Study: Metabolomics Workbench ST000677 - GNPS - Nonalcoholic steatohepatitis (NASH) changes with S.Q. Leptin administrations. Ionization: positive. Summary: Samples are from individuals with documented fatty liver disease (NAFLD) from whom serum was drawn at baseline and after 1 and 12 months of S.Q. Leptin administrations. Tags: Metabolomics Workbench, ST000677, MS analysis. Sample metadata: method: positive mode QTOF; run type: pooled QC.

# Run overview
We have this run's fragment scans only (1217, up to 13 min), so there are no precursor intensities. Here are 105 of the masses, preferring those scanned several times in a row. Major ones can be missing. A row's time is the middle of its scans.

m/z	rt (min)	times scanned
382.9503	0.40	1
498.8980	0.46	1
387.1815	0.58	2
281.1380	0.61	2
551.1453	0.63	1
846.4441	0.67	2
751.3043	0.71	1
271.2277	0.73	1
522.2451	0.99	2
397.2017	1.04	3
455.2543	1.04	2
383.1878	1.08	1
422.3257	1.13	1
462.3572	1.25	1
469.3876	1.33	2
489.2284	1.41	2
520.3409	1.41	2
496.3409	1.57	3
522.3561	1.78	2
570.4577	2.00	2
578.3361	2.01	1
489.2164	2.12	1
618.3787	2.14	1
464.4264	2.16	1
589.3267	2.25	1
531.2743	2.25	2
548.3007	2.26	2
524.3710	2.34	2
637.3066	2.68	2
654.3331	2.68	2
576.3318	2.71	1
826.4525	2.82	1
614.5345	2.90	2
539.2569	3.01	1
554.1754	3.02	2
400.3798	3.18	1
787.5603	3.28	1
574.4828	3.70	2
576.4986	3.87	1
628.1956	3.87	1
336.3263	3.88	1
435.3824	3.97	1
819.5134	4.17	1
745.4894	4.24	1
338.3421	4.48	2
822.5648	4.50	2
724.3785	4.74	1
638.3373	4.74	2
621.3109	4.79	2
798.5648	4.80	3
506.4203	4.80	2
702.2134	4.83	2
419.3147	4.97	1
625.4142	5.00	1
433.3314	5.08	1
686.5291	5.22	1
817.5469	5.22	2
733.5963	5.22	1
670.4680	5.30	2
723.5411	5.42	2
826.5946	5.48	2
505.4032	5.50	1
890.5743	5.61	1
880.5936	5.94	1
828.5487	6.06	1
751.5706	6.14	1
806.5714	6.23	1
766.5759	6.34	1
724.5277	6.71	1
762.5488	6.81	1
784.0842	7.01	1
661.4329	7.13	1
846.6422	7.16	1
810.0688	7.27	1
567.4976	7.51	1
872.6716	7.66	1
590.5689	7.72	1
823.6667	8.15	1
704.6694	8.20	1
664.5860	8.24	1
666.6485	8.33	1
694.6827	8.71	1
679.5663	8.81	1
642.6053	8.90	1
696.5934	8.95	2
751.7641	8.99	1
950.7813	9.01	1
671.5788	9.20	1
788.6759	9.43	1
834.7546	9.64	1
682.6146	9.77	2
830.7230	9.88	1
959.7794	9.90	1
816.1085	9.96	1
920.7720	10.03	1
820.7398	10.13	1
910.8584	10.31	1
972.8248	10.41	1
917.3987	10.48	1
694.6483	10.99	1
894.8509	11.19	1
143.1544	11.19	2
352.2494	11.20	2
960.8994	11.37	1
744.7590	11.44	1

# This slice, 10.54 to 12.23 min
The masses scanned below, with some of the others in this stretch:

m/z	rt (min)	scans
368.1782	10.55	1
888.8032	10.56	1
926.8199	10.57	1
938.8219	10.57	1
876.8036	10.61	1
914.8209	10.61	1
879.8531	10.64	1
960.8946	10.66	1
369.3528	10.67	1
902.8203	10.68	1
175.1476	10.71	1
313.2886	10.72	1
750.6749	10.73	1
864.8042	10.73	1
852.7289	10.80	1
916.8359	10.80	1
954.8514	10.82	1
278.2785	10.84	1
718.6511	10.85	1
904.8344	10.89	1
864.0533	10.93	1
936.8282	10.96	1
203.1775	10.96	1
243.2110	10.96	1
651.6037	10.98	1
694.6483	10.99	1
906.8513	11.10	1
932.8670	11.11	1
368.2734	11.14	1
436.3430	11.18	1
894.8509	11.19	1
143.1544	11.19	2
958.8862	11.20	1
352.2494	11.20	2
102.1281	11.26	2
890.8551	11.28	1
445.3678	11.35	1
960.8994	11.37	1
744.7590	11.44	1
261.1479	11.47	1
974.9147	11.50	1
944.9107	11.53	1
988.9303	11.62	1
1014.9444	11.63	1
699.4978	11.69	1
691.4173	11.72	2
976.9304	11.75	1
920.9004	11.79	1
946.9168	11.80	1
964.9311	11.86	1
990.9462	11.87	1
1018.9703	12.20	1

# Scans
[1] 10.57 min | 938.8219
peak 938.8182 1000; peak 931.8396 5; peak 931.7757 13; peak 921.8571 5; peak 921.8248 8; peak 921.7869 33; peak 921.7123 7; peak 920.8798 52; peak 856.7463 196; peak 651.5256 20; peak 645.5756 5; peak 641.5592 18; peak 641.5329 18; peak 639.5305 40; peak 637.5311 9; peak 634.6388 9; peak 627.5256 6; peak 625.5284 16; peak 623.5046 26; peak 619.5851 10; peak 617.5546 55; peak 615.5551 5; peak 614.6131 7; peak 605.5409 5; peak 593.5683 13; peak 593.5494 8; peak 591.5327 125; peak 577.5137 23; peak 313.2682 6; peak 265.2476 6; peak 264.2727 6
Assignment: Ion formula C60H108NO6+; adduct and structure open. (p = 0.99).
Assigned peaks: 938.8182 C60H108NO6+ (precursor); 921.7869 C60H105O6+ (NH3 lost); 856.7463 C55H100O6+•; 639.5305 C42H71O4+; 623.5046 C41H67O4+; 593.5683 C42H73O+; 591.5327 C38H71O4+

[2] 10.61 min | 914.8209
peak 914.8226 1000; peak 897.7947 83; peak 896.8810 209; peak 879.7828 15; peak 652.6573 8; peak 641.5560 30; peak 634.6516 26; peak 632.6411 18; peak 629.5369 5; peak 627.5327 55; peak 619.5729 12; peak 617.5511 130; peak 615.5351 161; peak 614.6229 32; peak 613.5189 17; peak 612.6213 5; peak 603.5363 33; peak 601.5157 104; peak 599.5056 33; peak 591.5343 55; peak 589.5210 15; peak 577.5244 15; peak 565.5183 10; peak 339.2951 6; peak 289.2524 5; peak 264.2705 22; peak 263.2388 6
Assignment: Lipid: TG 55:4 (C58H104O6, [M+NH4]+). Sum composition; the individual chains are not resolved.
Assigned peaks: 914.8226 C58H108NO6+ (precursor); 897.7947 C58H105O6+ (NH3 lost); 879.7828 C58H103O5+ (H2O + NH3 lost); 634.6516 C42H84NO2+; 627.5327 C41H71O4+; 617.5511 C40H73O4+; 615.5351 C40H71O4+; 614.6229 C42H80NO+; 613.5189 C40H69O4+; 603.5363 C39H71O4+; 601.5157 C39H69O4+; 599.5056 C39H67O4+; 591.5343 C38H71O4+; 589.5210 C38H69O4+; 565.5183 C36H69O4+

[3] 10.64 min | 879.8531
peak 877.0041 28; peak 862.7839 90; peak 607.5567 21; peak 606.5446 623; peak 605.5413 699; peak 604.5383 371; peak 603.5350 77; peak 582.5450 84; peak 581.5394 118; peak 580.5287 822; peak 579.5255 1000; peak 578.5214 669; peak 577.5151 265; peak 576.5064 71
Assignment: Best ion formula, uncertain: C56H112NO5+. The selected precursor is its M+1 isotope peak.

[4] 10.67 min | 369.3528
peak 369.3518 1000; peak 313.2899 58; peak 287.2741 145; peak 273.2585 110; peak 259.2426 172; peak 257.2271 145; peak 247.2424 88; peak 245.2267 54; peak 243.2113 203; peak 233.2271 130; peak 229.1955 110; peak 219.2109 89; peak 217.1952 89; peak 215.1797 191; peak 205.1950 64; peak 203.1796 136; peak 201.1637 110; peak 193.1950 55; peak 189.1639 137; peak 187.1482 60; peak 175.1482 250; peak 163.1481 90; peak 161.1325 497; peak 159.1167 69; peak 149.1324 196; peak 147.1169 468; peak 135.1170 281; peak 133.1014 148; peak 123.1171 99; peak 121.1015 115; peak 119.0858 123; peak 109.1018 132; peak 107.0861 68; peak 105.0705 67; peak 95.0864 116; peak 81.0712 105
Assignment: Ion formula C27H45+; adduct and structure open. (p = 1.00). Likely class: Steroids and steroid derivatives.
Assigned peaks: 369.3518 C27H45+ (precursor); 313.2899 C23H37+ (C4H8 lost); 287.2741 C21H35+ (C6H10 lost); 273.2585 C20H33+ (C7H12 lost); 259.2426 C19H31+; 257.2271 C19H29+; 247.2424 C18H31+; 245.2267 C18H29+; 243.2113 C18H27+; 233.2271 C17H29+; 229.1955 C17H25+; 219.2109 C16H27+; 217.1952 C16H25+; 215.1797 C16H23+; 205.1950 C15H25+; 203.1796 C15H23+; 201.1637 C15H21+; 193.1950 C14H25+; 189.1639 C14H21+; 187.1482 C14H19+; 175.1482 C13H19+; 163.1481 C12H19+; 161.1325 C12H17+; 159.1167 C12H15+; 149.1324 C11H17+; 147.1169 C11H15+; 135.1170 C10H15+; 133.1014 C10H13+; 123.1171 C9H15+; 121.1015 C9H13+; 119.0858 C9H11+; 109.1018 C8H13+; 107.0861 C8H11+; 105.0705 C8H9+; 95.0864 C7H11+

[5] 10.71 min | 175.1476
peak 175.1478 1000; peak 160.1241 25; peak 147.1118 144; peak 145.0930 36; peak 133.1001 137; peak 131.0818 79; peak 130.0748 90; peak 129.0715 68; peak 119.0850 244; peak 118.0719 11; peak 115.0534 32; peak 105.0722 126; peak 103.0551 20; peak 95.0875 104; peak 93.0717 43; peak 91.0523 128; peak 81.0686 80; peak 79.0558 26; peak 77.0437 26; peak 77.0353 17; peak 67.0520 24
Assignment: Best ion formula, uncertain: C13H19+. May be an in-source fragment.

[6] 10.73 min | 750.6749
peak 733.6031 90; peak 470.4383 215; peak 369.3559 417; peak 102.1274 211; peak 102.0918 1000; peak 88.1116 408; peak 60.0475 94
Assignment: Low-mass fragments fit 102.1274 C6H16N+, 102.0918 C5H12NO+, 88.1116 C5H14N+.

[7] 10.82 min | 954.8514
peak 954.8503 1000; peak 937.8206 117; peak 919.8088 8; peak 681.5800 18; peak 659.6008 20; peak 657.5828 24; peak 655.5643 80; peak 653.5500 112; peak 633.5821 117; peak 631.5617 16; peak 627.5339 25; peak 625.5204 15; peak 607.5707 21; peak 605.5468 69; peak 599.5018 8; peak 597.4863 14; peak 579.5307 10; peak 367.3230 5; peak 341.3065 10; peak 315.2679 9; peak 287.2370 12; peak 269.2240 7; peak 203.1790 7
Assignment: Level 3: TG 58:5 | C61H108O6 | [M+NH4]+. Sum composition; the individual chains are not resolved.
Assigned peaks: 954.8503 C61H112NO6+ (precursor); 937.8206 C61H109O6+ (NH3 lost); 919.8088 C61H107O5+ (H2O + NH3 lost); 681.5800 C45H77O4+; 659.6008 C43H79O4+; 657.5828 C43H77O4+; 655.5643 C43H75O4+; 653.5500 C43H73O4+; 633.5821 C41H77O4+; 631.5617 C41H75O4+; 627.5339 C41H71O4+; 625.5204 C41H69O4+; 607.5707 C42H73NO+•; 605.5468 C39H73O4+; 599.5018 C39H67O4+; 597.4863 C39H65O4+; 579.5307 C37H71O4+; 341.3065 C21H41O3+; 315.2679 C22H35O+; 287.2370 C20H31O+; 203.1790 C15H23+

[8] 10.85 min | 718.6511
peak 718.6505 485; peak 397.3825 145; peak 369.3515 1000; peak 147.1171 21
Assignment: Fragments are those of a cholesteryl ester. Mass fits CE 22:4, C49H80O2, as [M+NH4]+. Double-bond position and branching are not determined.
Assigned peaks: 718.6505 C49H84NO2+ (precursor); 397.3825 C29H49+; 369.3515 C27H45+

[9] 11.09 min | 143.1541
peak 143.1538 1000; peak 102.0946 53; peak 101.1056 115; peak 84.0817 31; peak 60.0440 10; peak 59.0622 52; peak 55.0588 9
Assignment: Best ion formula, uncertain: C8H19N2+. The call may need more than this one scan.

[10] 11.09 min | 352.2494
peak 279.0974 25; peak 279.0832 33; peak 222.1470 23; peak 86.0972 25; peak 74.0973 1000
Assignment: Ion formula C20H34NO4+; adduct and structure open. (p = 0.95).
Assigned peaks: 74.0973 C4H12N+

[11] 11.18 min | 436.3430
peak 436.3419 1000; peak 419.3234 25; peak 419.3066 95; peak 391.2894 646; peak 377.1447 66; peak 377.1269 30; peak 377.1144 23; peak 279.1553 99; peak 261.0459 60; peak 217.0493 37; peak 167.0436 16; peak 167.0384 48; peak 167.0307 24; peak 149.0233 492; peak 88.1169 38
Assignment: Ion formula C26H46NO4+; adduct and structure open. A better scan would help confirm this.

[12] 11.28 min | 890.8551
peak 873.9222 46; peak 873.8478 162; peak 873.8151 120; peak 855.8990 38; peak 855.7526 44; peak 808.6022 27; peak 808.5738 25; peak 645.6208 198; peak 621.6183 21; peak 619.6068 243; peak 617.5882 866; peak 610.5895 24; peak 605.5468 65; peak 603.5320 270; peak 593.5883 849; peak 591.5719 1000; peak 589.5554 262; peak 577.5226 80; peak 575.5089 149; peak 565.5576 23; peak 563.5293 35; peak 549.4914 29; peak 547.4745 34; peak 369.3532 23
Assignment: Best ion formula, uncertain: C57H112NO5+.
Assigned peaks: 645.6208 C43H81O3+; 617.5882 C41H77O3+; 605.5468 C39H73O4+; 593.5883 C39H77O3+; 591.5719 C39H75O3+; 589.5554 C39H73O3+

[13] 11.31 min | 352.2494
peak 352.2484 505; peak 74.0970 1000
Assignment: Ion formula C20H34NO4+; adduct and structure open. (p = 0.95).
Assigned peaks: 352.2484 C20H34NO4+ (precursor); 74.0970 C4H12N+

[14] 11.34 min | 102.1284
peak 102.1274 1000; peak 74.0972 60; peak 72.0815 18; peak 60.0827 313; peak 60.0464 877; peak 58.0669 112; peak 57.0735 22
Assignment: Best ion formula, uncertain: C6H16N+. Much of the strong signal is not assigned to this ion.

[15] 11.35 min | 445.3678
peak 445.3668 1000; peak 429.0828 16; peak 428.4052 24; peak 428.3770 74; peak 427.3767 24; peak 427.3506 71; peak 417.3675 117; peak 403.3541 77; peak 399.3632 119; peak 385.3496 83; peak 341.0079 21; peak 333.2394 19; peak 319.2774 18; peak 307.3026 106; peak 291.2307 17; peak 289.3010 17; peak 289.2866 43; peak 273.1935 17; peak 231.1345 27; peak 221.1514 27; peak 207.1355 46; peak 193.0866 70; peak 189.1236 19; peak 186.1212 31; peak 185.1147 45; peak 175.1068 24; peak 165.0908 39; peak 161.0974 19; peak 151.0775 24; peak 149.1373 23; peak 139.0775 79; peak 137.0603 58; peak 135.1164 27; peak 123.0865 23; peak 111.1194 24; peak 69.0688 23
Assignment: Best ion formula, uncertain: C29H49O3+.

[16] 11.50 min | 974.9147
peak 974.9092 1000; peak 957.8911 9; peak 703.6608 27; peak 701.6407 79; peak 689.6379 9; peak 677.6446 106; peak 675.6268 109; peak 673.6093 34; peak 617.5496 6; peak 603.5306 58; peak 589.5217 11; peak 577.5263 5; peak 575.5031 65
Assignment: triacylglycerol; TG 59:2; C62H116O6; [M+NH4]+. Sum composition; the individual chains are not resolved.
Assigned peaks: 974.9092 C62H120NO6+ (precursor); 703.6608 C46H87O4+; 701.6407 C46H85O4+; 677.6446 C44H85O4+; 675.6268 C44H83O4+; 673.6093 C44H81O4+; 617.5496 C40H73O4+; 603.5306 C39H71O4+; 589.5217 C38H69O4+; 575.5031 C37H67O4+

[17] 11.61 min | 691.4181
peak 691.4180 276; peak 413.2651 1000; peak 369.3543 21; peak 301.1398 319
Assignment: Best ion formula, uncertain: C40H60NaO8+. (p = 0.68).
Assigned peaks: 691.4180 C40H60NaO8+ (precursor); 413.2651 C24H38NaO4+; 301.1398 C16H22NaO4+

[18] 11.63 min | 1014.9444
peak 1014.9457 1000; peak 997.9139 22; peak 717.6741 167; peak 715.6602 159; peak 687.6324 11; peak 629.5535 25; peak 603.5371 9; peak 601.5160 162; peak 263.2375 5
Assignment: triacylglycerol; TG 62:3; C65H120O6; [M+NH4]+.
Assigned peaks: 1014.9457 C65H124NO6+ (precursor); 997.9139 C65H121O6+ (NH3 lost); 717.6741 C47H89O4+; 715.6602 C47H87O4+; 687.6324 C45H83O4+; 629.5535 C41H73O4+; 603.5371 C39H71O4+; 601.5160 C39H69O4+

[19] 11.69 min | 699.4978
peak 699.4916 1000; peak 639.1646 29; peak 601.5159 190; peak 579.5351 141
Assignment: Ion C37H73NaO8P+, likely [M+Na]+ of C37H73O8P; structure open. (p = 0.90). Likely class: Glycerophospholipids.
Assigned peaks: 699.4916 C37H73NaO8P+ (precursor); 601.5159 C37H70NaO4+ (H3PO4 lost); 579.5351 C35H72NaO4+

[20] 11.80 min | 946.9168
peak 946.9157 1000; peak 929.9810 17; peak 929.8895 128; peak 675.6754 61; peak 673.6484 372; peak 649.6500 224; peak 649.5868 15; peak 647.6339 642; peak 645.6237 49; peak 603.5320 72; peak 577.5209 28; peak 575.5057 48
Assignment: Best ion formula, uncertain: C61H120NO5+.
Assigned peaks: 946.9157 C61H120NO5+ (precursor); 929.8895 C61H117O5+ (NH3 lost); 673.6484 C45H85O3+; 649.6500 C43H85O3+; 647.6339 C43H83O3+; 577.5209 C37H69O4+

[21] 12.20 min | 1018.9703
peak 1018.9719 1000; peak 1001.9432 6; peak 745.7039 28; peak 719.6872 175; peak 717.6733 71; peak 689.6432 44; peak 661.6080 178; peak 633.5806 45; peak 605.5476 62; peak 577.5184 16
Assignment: [M+NH4]+ of TG 62:1, C65H124O6 (rule-based lipid annotation).
Assigned peaks: 1018.9719 C65H128NO6+ (precursor); 745.7039 C49H93O4+; 719.6872 C47H91O4+; 717.6733 C47H89O4+; 689.6432 C45H85O4+; 633.5806 C41H77O4+; 605.5476 C39H73O4+; 577.5184 C37H69O4+

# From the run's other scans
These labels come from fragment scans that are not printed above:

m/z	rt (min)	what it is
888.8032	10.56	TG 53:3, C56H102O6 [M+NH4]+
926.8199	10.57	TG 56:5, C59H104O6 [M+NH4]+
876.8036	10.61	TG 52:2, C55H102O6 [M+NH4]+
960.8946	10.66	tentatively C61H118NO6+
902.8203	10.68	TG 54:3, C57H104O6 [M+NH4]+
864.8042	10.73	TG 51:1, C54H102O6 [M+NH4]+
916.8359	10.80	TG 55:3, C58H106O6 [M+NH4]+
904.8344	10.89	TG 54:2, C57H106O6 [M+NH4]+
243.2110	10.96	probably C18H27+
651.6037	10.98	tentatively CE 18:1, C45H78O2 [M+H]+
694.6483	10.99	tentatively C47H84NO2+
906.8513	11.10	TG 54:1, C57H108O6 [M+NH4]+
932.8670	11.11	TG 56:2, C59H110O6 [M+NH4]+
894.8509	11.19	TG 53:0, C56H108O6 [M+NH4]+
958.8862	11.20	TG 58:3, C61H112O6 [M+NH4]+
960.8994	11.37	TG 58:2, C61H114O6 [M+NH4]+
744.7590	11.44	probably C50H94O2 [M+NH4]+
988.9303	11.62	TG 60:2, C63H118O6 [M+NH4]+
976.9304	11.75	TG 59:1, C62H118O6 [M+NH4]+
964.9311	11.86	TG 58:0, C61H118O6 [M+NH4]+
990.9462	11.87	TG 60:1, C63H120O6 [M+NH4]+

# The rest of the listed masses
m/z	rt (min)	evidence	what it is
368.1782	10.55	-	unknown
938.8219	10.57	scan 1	C60H108NO6+
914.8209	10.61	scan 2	TG 55:4, C58H104O6 [M+NH4]+
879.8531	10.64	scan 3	perhaps an isotope peak of C56H112NO5+
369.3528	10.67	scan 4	C27H45+
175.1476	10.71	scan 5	tentatively C13H19+
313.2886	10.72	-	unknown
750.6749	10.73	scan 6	unknown
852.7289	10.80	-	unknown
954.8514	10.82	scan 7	TG 58:5, C61H108O6 [M+NH4]+
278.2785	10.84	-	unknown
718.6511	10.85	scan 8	CE 22:4, C49H80O2 [M+NH4]+
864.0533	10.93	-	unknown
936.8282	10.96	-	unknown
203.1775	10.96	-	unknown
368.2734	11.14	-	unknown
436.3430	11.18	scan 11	probably C26H46NO4+
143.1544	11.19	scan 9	tentatively C8H19N2+
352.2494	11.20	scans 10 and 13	C20H34NO4+
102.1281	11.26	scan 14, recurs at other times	tentatively C6H16N+ (the spectrum may be mixed) (perhaps background, or a peak's tail)
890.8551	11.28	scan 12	tentatively C57H112NO5+
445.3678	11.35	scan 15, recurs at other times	tentatively C29H49O3+ (perhaps background, or a peak's tail)
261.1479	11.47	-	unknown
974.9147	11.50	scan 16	TG 59:2, C62H116O6 [M+NH4]+
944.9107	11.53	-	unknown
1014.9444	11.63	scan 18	TG 62:3, C65H120O6 [M+NH4]+
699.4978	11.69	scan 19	probably C37H73O8P [M+Na]+
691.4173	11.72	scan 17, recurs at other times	tentatively C40H60NaO8+ (perhaps background, or a peak's tail)
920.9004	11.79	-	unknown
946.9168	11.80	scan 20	tentatively C61H120NO5+
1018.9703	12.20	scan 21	TG 62:1, C65H124O6 [M+NH4]+